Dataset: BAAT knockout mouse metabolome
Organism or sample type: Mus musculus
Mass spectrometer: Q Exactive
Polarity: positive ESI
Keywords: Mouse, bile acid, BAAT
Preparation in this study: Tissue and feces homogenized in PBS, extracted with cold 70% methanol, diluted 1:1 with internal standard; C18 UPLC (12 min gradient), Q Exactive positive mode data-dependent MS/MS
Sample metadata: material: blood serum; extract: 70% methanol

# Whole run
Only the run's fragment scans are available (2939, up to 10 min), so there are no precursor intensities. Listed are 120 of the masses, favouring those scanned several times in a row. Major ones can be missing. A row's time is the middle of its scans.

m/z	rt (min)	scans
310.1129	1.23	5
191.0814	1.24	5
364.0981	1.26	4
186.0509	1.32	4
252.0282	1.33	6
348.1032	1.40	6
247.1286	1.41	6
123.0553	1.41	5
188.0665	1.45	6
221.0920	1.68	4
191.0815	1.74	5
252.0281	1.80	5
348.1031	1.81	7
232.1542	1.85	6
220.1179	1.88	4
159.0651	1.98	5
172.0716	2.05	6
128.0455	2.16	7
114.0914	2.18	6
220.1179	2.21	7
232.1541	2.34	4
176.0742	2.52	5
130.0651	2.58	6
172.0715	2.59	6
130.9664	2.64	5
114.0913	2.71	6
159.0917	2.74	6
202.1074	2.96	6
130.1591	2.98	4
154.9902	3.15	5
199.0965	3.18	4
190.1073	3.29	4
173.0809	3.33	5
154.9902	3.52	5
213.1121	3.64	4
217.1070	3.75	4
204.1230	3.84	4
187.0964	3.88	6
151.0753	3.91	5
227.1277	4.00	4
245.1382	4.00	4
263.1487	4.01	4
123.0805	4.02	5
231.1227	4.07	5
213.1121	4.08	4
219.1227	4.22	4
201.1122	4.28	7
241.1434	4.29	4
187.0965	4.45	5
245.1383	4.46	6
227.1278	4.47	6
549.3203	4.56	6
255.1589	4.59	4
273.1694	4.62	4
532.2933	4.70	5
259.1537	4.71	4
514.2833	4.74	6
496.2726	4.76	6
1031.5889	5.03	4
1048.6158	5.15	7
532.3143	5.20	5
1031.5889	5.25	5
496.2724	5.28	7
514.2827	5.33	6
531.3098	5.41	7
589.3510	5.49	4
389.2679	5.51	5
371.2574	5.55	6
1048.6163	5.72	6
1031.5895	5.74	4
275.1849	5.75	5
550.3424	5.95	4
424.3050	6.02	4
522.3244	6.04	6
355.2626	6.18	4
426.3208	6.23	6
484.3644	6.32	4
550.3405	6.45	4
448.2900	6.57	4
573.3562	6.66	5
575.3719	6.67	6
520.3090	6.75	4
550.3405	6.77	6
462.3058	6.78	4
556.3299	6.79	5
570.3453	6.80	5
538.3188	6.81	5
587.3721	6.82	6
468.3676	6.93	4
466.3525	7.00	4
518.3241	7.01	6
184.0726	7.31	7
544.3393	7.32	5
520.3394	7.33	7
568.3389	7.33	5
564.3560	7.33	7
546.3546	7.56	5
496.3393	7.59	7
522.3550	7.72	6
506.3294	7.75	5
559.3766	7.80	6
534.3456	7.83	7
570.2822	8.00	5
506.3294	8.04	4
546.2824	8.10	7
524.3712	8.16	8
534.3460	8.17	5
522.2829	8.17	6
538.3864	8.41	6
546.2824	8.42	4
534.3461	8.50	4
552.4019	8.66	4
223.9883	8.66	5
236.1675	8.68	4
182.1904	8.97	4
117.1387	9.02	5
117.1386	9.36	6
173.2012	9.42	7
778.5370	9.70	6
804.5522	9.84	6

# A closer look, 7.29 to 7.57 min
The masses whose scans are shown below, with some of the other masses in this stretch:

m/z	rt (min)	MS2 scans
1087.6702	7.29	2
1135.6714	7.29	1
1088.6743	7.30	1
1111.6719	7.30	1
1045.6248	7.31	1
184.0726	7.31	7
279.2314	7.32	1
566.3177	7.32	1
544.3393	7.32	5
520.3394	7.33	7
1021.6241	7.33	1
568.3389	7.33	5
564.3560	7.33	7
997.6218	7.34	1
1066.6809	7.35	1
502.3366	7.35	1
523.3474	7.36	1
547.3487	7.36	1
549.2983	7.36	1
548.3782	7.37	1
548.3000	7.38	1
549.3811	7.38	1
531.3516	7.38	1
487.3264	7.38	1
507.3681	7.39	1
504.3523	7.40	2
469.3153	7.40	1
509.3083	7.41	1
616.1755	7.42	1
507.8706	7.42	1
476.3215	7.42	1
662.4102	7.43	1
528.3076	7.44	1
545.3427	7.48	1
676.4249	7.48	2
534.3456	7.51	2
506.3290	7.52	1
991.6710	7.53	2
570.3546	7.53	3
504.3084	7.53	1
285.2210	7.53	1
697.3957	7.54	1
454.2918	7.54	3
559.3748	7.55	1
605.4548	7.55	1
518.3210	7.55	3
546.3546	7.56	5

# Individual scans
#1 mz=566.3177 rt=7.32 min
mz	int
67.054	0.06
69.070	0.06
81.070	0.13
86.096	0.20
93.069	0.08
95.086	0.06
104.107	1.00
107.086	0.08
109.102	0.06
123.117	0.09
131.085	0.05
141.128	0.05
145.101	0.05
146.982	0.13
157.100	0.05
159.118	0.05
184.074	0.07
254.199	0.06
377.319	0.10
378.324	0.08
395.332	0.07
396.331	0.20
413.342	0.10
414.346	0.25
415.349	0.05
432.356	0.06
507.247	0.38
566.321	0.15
Fragments with one fitting formula: 145.101 C11H13+, 131.085 C10H11+, 123.117 C9H15+, 109.102 C8H13+, 107.086 C8H11+, 104.107 C5H14NO+, 95.086 C7H11+, 93.069 C7H9+, 86.096 C5H12N+, 81.070 C6H9+, 69.070 C5H9+, 67.054 C5H7+.

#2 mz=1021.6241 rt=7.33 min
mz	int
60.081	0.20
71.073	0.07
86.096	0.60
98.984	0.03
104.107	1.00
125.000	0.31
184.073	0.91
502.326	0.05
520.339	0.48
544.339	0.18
Fragments with one fitting formula: 104.107 C5H14NO+, 86.096 C5H12N+, 60.081 C3H10N+.

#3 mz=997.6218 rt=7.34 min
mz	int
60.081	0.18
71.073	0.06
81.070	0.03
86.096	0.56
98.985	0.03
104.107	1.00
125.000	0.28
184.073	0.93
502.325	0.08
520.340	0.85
Fragments with one fitting formula: 104.107 C5H14NO+, 86.096 C5H12N+, 60.081 C3H10N+.

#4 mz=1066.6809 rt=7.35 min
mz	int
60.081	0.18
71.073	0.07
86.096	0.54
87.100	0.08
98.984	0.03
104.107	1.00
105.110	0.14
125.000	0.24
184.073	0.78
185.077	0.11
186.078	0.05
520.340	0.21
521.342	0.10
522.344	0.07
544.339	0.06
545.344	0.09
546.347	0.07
Fragments with one fitting formula: 104.107 C5H14NO+, 86.096 C5H12N+, 60.081 C3H10N+.

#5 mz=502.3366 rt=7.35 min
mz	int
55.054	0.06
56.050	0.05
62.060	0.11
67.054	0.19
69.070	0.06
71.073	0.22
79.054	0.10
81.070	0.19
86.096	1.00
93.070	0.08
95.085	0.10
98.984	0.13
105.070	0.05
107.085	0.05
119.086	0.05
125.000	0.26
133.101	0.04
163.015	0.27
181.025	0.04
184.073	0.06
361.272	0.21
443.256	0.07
Fragments with one fitting formula: 95.085 C7H11+, 93.070 C7H9+, 86.096 C5H12N+, 81.070 C6H9+, 79.054 C6H7+, 69.070 C5H9+, 67.054 C5H7+, 62.060 C2H8NO+, 56.050 C3H6N+, 55.054 C4H7+.

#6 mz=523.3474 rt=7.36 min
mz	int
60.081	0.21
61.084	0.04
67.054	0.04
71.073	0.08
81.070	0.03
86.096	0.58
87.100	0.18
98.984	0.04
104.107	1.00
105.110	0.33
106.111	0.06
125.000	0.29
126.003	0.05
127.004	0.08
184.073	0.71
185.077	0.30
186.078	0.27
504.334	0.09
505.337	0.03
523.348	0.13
Fragments with one fitting formula: 104.107 C5H14NO+, 86.096 C5H12N+, 60.081 C3H10N+.

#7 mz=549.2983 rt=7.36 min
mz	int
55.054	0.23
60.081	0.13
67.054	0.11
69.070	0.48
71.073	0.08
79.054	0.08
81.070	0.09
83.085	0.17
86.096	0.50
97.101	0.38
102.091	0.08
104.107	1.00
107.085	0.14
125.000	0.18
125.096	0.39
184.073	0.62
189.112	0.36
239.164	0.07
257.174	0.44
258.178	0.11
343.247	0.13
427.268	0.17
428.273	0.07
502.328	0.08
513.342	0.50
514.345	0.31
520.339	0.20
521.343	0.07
Candidate ion formulas, none certain: C29H45N2O6S+, score 0.29. Fragments with one fitting formula: 125.096 C8H13O+, 107.085 C8H11+, 104.107 C5H14NO+, 102.091 C5H12NO+, 97.101 C7H13+, 86.096 C5H12N+, 83.085 C6H11+, 81.070 C6H9+, 79.054 C6H7+, 69.070 C5H9+, 67.054 C5H7+, 60.081 C3H10N+, 55.054 C4H7+.

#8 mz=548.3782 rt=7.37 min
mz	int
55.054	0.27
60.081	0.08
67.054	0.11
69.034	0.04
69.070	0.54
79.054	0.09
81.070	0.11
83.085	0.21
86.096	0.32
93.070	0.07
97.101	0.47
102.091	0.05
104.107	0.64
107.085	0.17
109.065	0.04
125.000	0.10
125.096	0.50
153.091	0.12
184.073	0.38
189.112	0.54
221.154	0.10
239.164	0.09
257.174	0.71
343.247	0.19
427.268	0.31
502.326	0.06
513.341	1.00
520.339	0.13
Candidate ion formulas, none certain: C28H54NO9+, score 0.72. If C28H54NO9+: fragments: 513.341 C28H49O8+, 343.247 C19H35O5+, 257.174 C14H25O4+, 239.164 C14H23O3+, 221.154 C14H21O2+, 189.112 C9H17O4+, 153.091 C9H13O2+, 125.096 C8H13O+, 109.065 C7H9O+, 107.085 C8H11+, 97.101 C7H13+, 93.070 C7H9+, 83.085 C6H11+, 81.070 C6H9+, 79.054 C6H7+, 69.070 C5H9+, 69.034 C4H5O+, 67.054 C5H7+, 55.054 C4H7+. Mass differences fit H2O + NH3 to 513.341.

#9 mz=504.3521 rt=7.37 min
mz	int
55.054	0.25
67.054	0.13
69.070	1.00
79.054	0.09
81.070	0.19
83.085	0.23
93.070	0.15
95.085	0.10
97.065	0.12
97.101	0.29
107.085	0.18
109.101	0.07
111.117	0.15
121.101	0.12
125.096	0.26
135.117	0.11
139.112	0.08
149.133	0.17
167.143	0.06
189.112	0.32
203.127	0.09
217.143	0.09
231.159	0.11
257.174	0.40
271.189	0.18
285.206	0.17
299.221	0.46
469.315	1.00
C26H50NO8+; most likely C26H46O8 as [M+NH4]+. No structure assigned.
Annotated peaks:
- m/z 55.054 C4H7+
- m/z 67.054 C5H7+
- m/z 69.070 C5H9+
- m/z 79.054 C6H7+
- m/z 81.070 C6H9+
- m/z 83.085 C6H11+
- m/z 93.070 C7H9+
- m/z 95.085 C7H11+
- m/z 97.065 C6H9O+
- m/z 97.101 C7H13+
- m/z 107.085 C8H11+
- m/z 109.101 C8H13+
- m/z 111.117 C8H15+
- m/z 121.101 C9H13+
- m/z 125.096 C8H13O+
- m/z 135.117 C10H15+
- m/z 139.112 C9H15O+
- m/z 149.133 C11H17+
- m/z 167.143 C11H19O+
- m/z 189.112 C9H17O4+
- m/z 203.127 C10H19O4+
- m/z 217.143 C11H21O4+
- m/z 231.159 C12H23O4+
- m/z 257.174 C14H25O4+
- m/z 271.189 C15H27O4+
- m/z 285.206 C16H29O4+
- m/z 299.221 C17H31O4+
- m/z 469.315 C26H45O7+
Candidates for C26H46O8 [M+NH4]+, with the chance of each:
- O=C(O)CCCCCCCCCCC(=O)OCCOC(=O)CCCCCCCCCCC(=O)O, p=0.12
- none of these, p=0.88

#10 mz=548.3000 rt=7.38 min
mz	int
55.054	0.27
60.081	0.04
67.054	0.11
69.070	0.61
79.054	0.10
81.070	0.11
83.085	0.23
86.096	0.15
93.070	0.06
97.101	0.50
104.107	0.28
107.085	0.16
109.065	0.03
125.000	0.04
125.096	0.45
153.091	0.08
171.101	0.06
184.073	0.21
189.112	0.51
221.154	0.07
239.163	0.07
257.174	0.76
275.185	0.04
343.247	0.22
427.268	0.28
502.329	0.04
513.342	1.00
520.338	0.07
Fragments with one fitting formula: 125.096 C8H13O+, 107.085 C8H11+, 104.107 C5H14NO+, 97.101 C7H13+, 93.070 C7H9+, 86.096 C5H12N+, 83.085 C6H11+, 81.070 C6H9+, 79.054 C6H7+, 69.070 C5H9+, 67.054 C5H7+, 55.054 C4H7+.

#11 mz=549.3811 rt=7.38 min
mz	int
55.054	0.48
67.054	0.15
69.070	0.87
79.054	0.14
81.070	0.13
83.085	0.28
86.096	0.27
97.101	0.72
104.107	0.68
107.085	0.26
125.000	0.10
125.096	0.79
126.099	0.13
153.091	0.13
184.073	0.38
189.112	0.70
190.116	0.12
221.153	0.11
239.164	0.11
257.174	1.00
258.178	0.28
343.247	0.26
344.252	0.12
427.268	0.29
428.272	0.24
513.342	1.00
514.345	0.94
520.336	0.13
Mass differences fit H2O + NH3 to 514.345. Fragments with one fitting formula: 125.096 C8H13O+, 107.085 C8H11+, 104.107 C5H14NO+, 97.101 C7H13+, 86.096 C5H12N+, 83.085 C6H11+, 81.070 C6H9+, 79.054 C6H7+, 69.070 C5H9+, 67.054 C5H7+, 55.054 C4H7+.

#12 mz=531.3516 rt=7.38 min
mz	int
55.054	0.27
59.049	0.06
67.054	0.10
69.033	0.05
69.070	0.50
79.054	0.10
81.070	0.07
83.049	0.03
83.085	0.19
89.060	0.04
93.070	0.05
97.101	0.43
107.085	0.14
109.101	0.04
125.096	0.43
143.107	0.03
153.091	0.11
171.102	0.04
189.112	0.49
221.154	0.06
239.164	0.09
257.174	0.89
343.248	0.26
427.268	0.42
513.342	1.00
Ion formula probably C28H51O9+.
Annotated peaks:
- m/z 55.054 C4H7+
- m/z 59.049 C3H7O+
- m/z 67.054 C5H7+
- m/z 69.033 C4H5O+
- m/z 69.070 C5H9+
- m/z 79.054 C6H7+
- m/z 81.070 C6H9+
- m/z 83.085 C6H11+
- m/z 93.070 C7H9+
- m/z 97.101 C7H13+
- m/z 107.085 C8H11+
- m/z 125.096 C8H13O+
- m/z 153.091 C9H13O2+
- m/z 189.112 C9H17O4+
- m/z 221.154 C14H21O2+
- m/z 239.164 C14H23O3+
- m/z 257.174 C14H25O4+
- m/z 343.248 C19H35O5+
- m/z 427.268 C23H39O7+
- m/z 513.342 C28H49O8+
Candidates for C28H50O9 [M+H]+, with the chance of each:
- CC(C)(CO)COC(=O)CCCCCCCC(=O)OCC(C)(C)COC(=O)CCCCCCCC(=O)O (in silico), p=0.10
- none of these, p=0.90

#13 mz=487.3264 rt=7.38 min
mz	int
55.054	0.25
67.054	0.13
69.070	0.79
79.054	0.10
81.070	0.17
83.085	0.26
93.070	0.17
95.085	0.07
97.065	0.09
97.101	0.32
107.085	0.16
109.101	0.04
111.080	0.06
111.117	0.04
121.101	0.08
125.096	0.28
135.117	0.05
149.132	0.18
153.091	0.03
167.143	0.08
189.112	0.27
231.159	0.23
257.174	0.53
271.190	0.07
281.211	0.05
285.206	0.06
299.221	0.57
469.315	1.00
Elutes with scan 9, and together they fit one molecule, C26H46O8, as [M+NH4]+ there and [M+H]+ here. That would make the ion C26H47O8+.
Annotated peaks:
- m/z 55.054 C4H7+
- m/z 67.054 C5H7+
- m/z 69.070 C5H9+
- m/z 79.054 C6H7+
- m/z 81.070 C6H9+
- m/z 83.085 C6H11+
- m/z 93.070 C7H9+
- m/z 95.085 C7H11+
- m/z 97.065 C6H9O+
- m/z 97.101 C7H13+
- m/z 107.085 C8H11+
- m/z 111.080 C7H11O+
- m/z 121.101 C9H13+
- m/z 125.096 C8H13O+
- m/z 135.117 C10H15+
- m/z 149.132 C11H17+
- m/z 167.143 C11H19O+
- m/z 189.112 C9H17O4+
- m/z 231.159 C12H23O4+
- m/z 257.174 C14H25O4+
- m/z 271.190 C15H27O4+
- m/z 281.211 C17H29O3+
- m/z 285.206 C16H29O4+
- m/z 299.221 C17H31O4+
- m/z 469.315 C26H45O7+
Candidates for C26H46O8 [M+H]+, with the chance of each:
- CC(C)(COC(=O)CCCCCCCCCCC(=O)O)COC(=O)CCCCCCCC(=O)O (in silico), p=0.23
- none of these, p=0.77

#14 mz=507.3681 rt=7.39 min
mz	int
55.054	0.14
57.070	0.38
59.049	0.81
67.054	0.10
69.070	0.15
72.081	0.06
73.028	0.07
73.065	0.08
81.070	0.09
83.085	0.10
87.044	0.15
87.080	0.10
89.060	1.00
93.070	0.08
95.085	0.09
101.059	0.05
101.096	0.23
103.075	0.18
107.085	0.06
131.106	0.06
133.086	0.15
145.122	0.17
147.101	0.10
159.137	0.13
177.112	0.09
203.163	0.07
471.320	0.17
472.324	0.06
Formula only (level 4): ion C30H51O6+; adduct uncertain.
Annotated peaks:
- m/z 55.054 C4H7+
- m/z 57.070 C4H9+
- m/z 59.049 C3H7O+
- m/z 67.054 C5H7+
- m/z 69.070 C5H9+
- m/z 73.028 C3H5O2+
- m/z 73.065 C4H9O+
- m/z 81.070 C6H9+
- m/z 83.085 C6H11+
- m/z 87.044 C4H7O2+
- m/z 87.080 C5H11O+
- m/z 93.070 C7H9+
- m/z 95.085 C7H11+
- m/z 101.059 C5H9O2+
- m/z 101.096 C6H13O+
- m/z 103.075 C5H11O2+
- m/z 107.085 C8H11+
- m/z 131.106 C7H15O2+
- m/z 145.122 C8H17O2+
- m/z 147.101 C7H15O3+
- m/z 159.137 C9H19O2+
- m/z 203.163 C11H23O3+

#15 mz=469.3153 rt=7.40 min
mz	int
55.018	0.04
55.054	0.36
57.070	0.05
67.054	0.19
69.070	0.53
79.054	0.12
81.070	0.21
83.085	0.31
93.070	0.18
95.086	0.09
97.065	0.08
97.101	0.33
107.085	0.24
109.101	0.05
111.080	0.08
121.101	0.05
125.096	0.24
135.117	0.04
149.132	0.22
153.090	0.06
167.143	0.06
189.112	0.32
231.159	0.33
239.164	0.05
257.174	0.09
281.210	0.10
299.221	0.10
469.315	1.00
Elutes with scan 9, and together they fit one molecule, C26H46O8, as [M+NH4]+ there and [M+H-H2O]+ here. So this ion is probably C26H45O7+.
Annotated peaks:
- m/z 55.018 C3H3O+
- m/z 55.054 C4H7+
- m/z 57.070 C4H9+
- m/z 67.054 C5H7+
- m/z 69.070 C5H9+
- m/z 79.054 C6H7+
- m/z 81.070 C6H9+
- m/z 83.085 C6H11+
- m/z 93.070 C7H9+
- m/z 95.086 C7H11+
- m/z 97.065 C6H9O+
- m/z 97.101 C7H13+
- m/z 107.085 C8H11+
- m/z 109.101 C8H13+
- m/z 111.080 C7H11O+
- m/z 121.101 C9H13+
- m/z 125.096 C8H13O+
- m/z 135.117 C10H15+
- m/z 149.132 C11H17+
- m/z 153.090 C9H13O2+
- m/z 167.143 C11H19O+
- m/z 189.112 C9H17O4+
- m/z 231.159 C12H23O4+
- m/z 239.164 C14H23O3+
- m/z 257.174 C14H25O4+
- m/z 281.210 C17H29O3+
- m/z 299.221 C17H31O4+
- m/z 469.315 C26H45O7+ precursor

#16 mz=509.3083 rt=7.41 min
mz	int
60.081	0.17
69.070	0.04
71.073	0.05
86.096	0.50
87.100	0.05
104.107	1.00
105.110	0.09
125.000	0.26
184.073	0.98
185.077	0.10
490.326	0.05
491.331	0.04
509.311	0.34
Elutes with scan 9, and the two masses fit one molecule, C26H46O8, as [M+NH4]+ there and [M+Na]+ here. Going by this scan only: Fragments with one fitting formula: 104.107 C5H14NO+, 86.096 C5H12N+, 60.081 C3H10N+.

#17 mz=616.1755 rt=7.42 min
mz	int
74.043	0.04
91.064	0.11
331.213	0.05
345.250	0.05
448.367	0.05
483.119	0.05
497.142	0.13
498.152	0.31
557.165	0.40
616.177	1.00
Candidate ion formulas, none certain: C24H36NNaO14P+, score 0.12.

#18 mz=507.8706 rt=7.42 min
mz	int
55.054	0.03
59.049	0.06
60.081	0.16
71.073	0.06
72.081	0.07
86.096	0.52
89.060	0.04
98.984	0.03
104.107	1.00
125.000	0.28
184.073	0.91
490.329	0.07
Fragments with one fitting formula: 104.107 C5H14NO+, 86.096 C5H12N+, 72.081 C4H10N+, 60.081 C3H10N+, 59.049 C3H7O+.

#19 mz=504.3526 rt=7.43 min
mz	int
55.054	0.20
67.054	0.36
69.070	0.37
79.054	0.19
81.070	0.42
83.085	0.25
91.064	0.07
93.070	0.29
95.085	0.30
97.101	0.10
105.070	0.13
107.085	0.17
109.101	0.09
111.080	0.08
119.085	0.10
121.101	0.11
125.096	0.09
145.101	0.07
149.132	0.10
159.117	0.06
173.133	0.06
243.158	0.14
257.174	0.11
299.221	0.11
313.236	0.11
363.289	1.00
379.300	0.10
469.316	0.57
Ion formula probably C26H50NO8+.
Annotated peaks:
- m/z 55.054 C4H7+
- m/z 67.054 C5H7+
- m/z 69.070 C5H9+
- m/z 79.054 C6H7+
- m/z 81.070 C6H9+
- m/z 83.085 C6H11+
- m/z 93.070 C7H9+
- m/z 95.085 C7H11+
- m/z 97.101 C7H13+
- m/z 105.070 C8H9+
- m/z 107.085 C8H11+
- m/z 109.101 C8H13+
- m/z 111.080 C7H11O+
- m/z 119.085 C9H11+
- m/z 121.101 C9H13+
- m/z 125.096 C8H13O+
- m/z 145.101 C11H13+
- m/z 149.132 C11H17+
- m/z 159.117 C12H15+
- m/z 173.133 C13H17+
- m/z 243.158 C13H23O4+
- m/z 257.174 C14H25O4+
- m/z 299.221 C17H31O4+
- m/z 313.236 C18H33O4+
- m/z 363.289 C23H39O3+
- m/z 469.316 C26H45O7+

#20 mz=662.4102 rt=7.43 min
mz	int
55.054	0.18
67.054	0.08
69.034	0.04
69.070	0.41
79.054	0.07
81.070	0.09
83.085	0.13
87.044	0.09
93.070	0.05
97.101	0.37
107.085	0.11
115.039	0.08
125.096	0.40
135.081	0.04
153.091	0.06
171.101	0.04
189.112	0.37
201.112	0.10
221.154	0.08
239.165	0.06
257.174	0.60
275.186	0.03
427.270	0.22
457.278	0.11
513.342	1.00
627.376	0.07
Ion formula probably C33H60NO12+.
Annotated peaks:
- m/z 55.054 C4H7+
- m/z 67.054 C5H7+
- m/z 69.070 C5H9+
- m/z 79.054 C6H7+
- m/z 81.070 C6H9+
- m/z 83.085 C6H11+
- m/z 87.044 C4H7O2+
- m/z 93.070 C7H9+
- m/z 97.101 C7H13+
- m/z 107.085 C8H11+
- m/z 115.039 C5H7O3+
- m/z 125.096 C8H13O+
- m/z 153.091 C9H13O2+
- m/z 171.101 C9H15O3+
- m/z 189.112 C9H17O4+
- m/z 201.112 C10H17O4+
- m/z 221.154 C14H21O2+
- m/z 257.174 C14H25O4+
- m/z 427.270 C23H39O7+
- m/z 457.278 C24H41O8+
- m/z 513.342 C28H49O8+

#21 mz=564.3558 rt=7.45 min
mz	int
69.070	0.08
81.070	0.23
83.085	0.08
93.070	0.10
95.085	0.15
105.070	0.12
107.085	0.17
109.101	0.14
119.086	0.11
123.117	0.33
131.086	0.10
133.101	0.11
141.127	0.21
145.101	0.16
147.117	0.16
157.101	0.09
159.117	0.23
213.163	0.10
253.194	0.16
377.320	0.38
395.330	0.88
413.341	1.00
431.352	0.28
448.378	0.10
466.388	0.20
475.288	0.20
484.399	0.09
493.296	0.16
C28H54NO8S+; most likely C28H50O8S as [M+NH4]+. No structure assigned.
Annotated peaks:
- m/z 69.070 C5H9+
- m/z 81.070 C6H9+
- m/z 83.085 C6H11+
- m/z 93.070 C7H9+
- m/z 95.085 C7H11+
- m/z 105.070 C8H9+
- m/z 107.085 C8H11+
- m/z 109.101 C8H13+
- m/z 119.086 C9H11+
- m/z 123.117 C9H15+
- m/z 131.086 C10H11+
- m/z 133.101 C10H13+
- m/z 141.127 C9H17O+
- m/z 145.101 C11H13+
- m/z 147.117 C11H15+
- m/z 157.101 C12H13+
- m/z 159.117 C12H15+
- m/z 213.163 C16H21+
- m/z 253.194 C19H25+
- m/z 466.388 C28H52NO4+
- m/z 475.288 C28H43O4S+
- m/z 484.399 C28H54NO5+
- m/z 493.296 C28H45O5S+
Candidates for C28H50O8S [M+NH4]+, with the chance of each:
- CC(CCC(C)(O)C(C)(C)OS(=O)(=O)O)C1CCC2C3C(O)CC4CC(O)CCC4(C)C3CC(O)C12C (in silico), p=0.13
- none of these, p=0.87

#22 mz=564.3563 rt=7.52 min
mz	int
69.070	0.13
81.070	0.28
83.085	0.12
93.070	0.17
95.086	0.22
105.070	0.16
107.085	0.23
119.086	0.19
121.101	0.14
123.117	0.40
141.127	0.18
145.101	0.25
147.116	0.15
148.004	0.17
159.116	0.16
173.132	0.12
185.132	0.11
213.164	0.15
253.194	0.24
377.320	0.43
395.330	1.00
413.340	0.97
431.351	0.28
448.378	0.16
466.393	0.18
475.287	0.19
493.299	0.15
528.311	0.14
C28H54NO8S+; most likely C28H50O8S as [M+NH4]+. No structure assigned.
Annotated peaks:
- m/z 69.070 C5H9+
- m/z 81.070 C6H9+
- m/z 83.085 C6H11+
- m/z 93.070 C7H9+
- m/z 95.086 C7H11+
- m/z 105.070 C8H9+
- m/z 107.085 C8H11+
- m/z 119.086 C9H11+
- m/z 121.101 C9H13+
- m/z 123.117 C9H15+
- m/z 141.127 C9H17O+
- m/z 145.101 C11H13+
- m/z 147.116 C11H15+
- m/z 159.116 C12H15+
- m/z 173.132 C13H17+
- m/z 185.132 C14H17+
- m/z 213.164 C16H21+
- m/z 253.194 C19H25+
- m/z 475.287 C28H43O4S+
- m/z 493.299 C28H45O5S+
- m/z 528.311 C28H48O7S+•
Candidates for C28H50O8S [M+NH4]+, with the chance of each:
- CC(CCC(C)(O)C(C)(C)OS(=O)(=O)O)C1CCC2C3C(O)CC4CC(O)CCC4(C)C3CC(O)C12C (in silico), p=0.13
- none of these, p=0.87

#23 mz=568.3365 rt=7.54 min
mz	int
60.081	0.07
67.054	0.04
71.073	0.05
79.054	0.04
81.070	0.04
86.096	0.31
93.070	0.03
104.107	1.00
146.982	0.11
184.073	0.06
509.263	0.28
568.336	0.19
Tentatively the lipid LPC 20:3 (C28H52NO7P, [M+Na]+).
Annotated peaks:
- m/z 60.081 C3H10N+
- m/z 81.070 C6H9+
- m/z 86.096 C5H12N+
- m/z 104.107 C5H14NO+
- m/z 146.982 C2H5NaO4P+
- m/z 509.263 C25H43NaO7P+
- m/z 568.336 C28H52NNaO7P+ precursor

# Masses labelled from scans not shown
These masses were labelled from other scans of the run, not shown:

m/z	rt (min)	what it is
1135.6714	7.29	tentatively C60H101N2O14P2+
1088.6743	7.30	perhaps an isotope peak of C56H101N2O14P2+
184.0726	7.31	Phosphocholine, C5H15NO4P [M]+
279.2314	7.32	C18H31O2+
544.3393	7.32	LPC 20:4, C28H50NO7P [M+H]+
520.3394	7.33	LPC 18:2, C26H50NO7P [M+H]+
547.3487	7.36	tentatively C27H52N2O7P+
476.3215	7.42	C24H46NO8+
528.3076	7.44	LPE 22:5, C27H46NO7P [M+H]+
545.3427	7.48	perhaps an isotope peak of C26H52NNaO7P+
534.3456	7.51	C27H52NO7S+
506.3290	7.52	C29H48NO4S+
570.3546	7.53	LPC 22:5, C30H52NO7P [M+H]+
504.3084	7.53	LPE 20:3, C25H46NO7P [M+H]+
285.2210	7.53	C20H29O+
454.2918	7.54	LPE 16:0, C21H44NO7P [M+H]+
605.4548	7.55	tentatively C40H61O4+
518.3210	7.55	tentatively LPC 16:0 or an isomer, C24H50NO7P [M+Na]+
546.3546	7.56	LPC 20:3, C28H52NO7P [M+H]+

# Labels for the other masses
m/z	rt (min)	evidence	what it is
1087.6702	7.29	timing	probably [2M+H]+ of the molecule that gives 544.3393 (LPC 20:4)
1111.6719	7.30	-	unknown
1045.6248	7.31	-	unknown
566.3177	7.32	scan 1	unknown
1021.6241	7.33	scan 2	unknown
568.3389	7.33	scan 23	tentatively LPC 20:3, C28H52NO7P [M+Na]+
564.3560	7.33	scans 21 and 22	probably C28H50O8S [M+NH4]+
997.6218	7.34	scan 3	unknown
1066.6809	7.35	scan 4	unknown
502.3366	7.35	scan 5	unknown
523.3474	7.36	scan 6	unknown
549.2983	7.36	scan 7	unknown
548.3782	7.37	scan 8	unknown
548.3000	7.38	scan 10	unknown
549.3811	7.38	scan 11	unknown
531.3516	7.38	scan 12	tentatively C28H51O9+
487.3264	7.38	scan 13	probably C26H46O8 [M+H]+
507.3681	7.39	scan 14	C30H51O6+
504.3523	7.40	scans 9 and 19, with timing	probably [M+NH4]+ of the molecule that gives 487.3264 (C26H46O8)
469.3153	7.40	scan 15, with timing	probably [M+H-H2O]+ of the molecule that gives 487.3264 (C26H46O8)
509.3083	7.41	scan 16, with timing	probably [M+Na]+ of the molecule that gives 487.3264 (C26H46O8)
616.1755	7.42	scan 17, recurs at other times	unknown (perhaps background, or a peak's tail)
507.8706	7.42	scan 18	unknown
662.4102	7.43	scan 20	tentatively C33H60NO12+
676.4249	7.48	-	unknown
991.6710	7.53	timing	probably [2M+H]+ of the molecule that gives 518.3210 (tentatively LPC 16:0 or an isomer)
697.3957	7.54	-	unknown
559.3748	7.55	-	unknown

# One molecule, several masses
- At 7.32 min, 2 masses probably come from one molecule, LPC 20:4 (C28H50NO7P): 544.3393 [M+H]+ and 1087.6702 [2M+H]+.
- At 7.38 min, 4 masses probably come from one molecule, C26H46O8: 487.3264 [M+H]+, 509.3083 [M+Na]+, 504.3523 [M+NH4]+ and 469.3153 [M+H-H2O]+.
- At 7.55 min, 2 masses probably come from one molecule, tentatively LPC 16:0 or an isomer (C24H50NO7P): 518.3210 [M+Na]+ and 991.6710 [2M+H]+.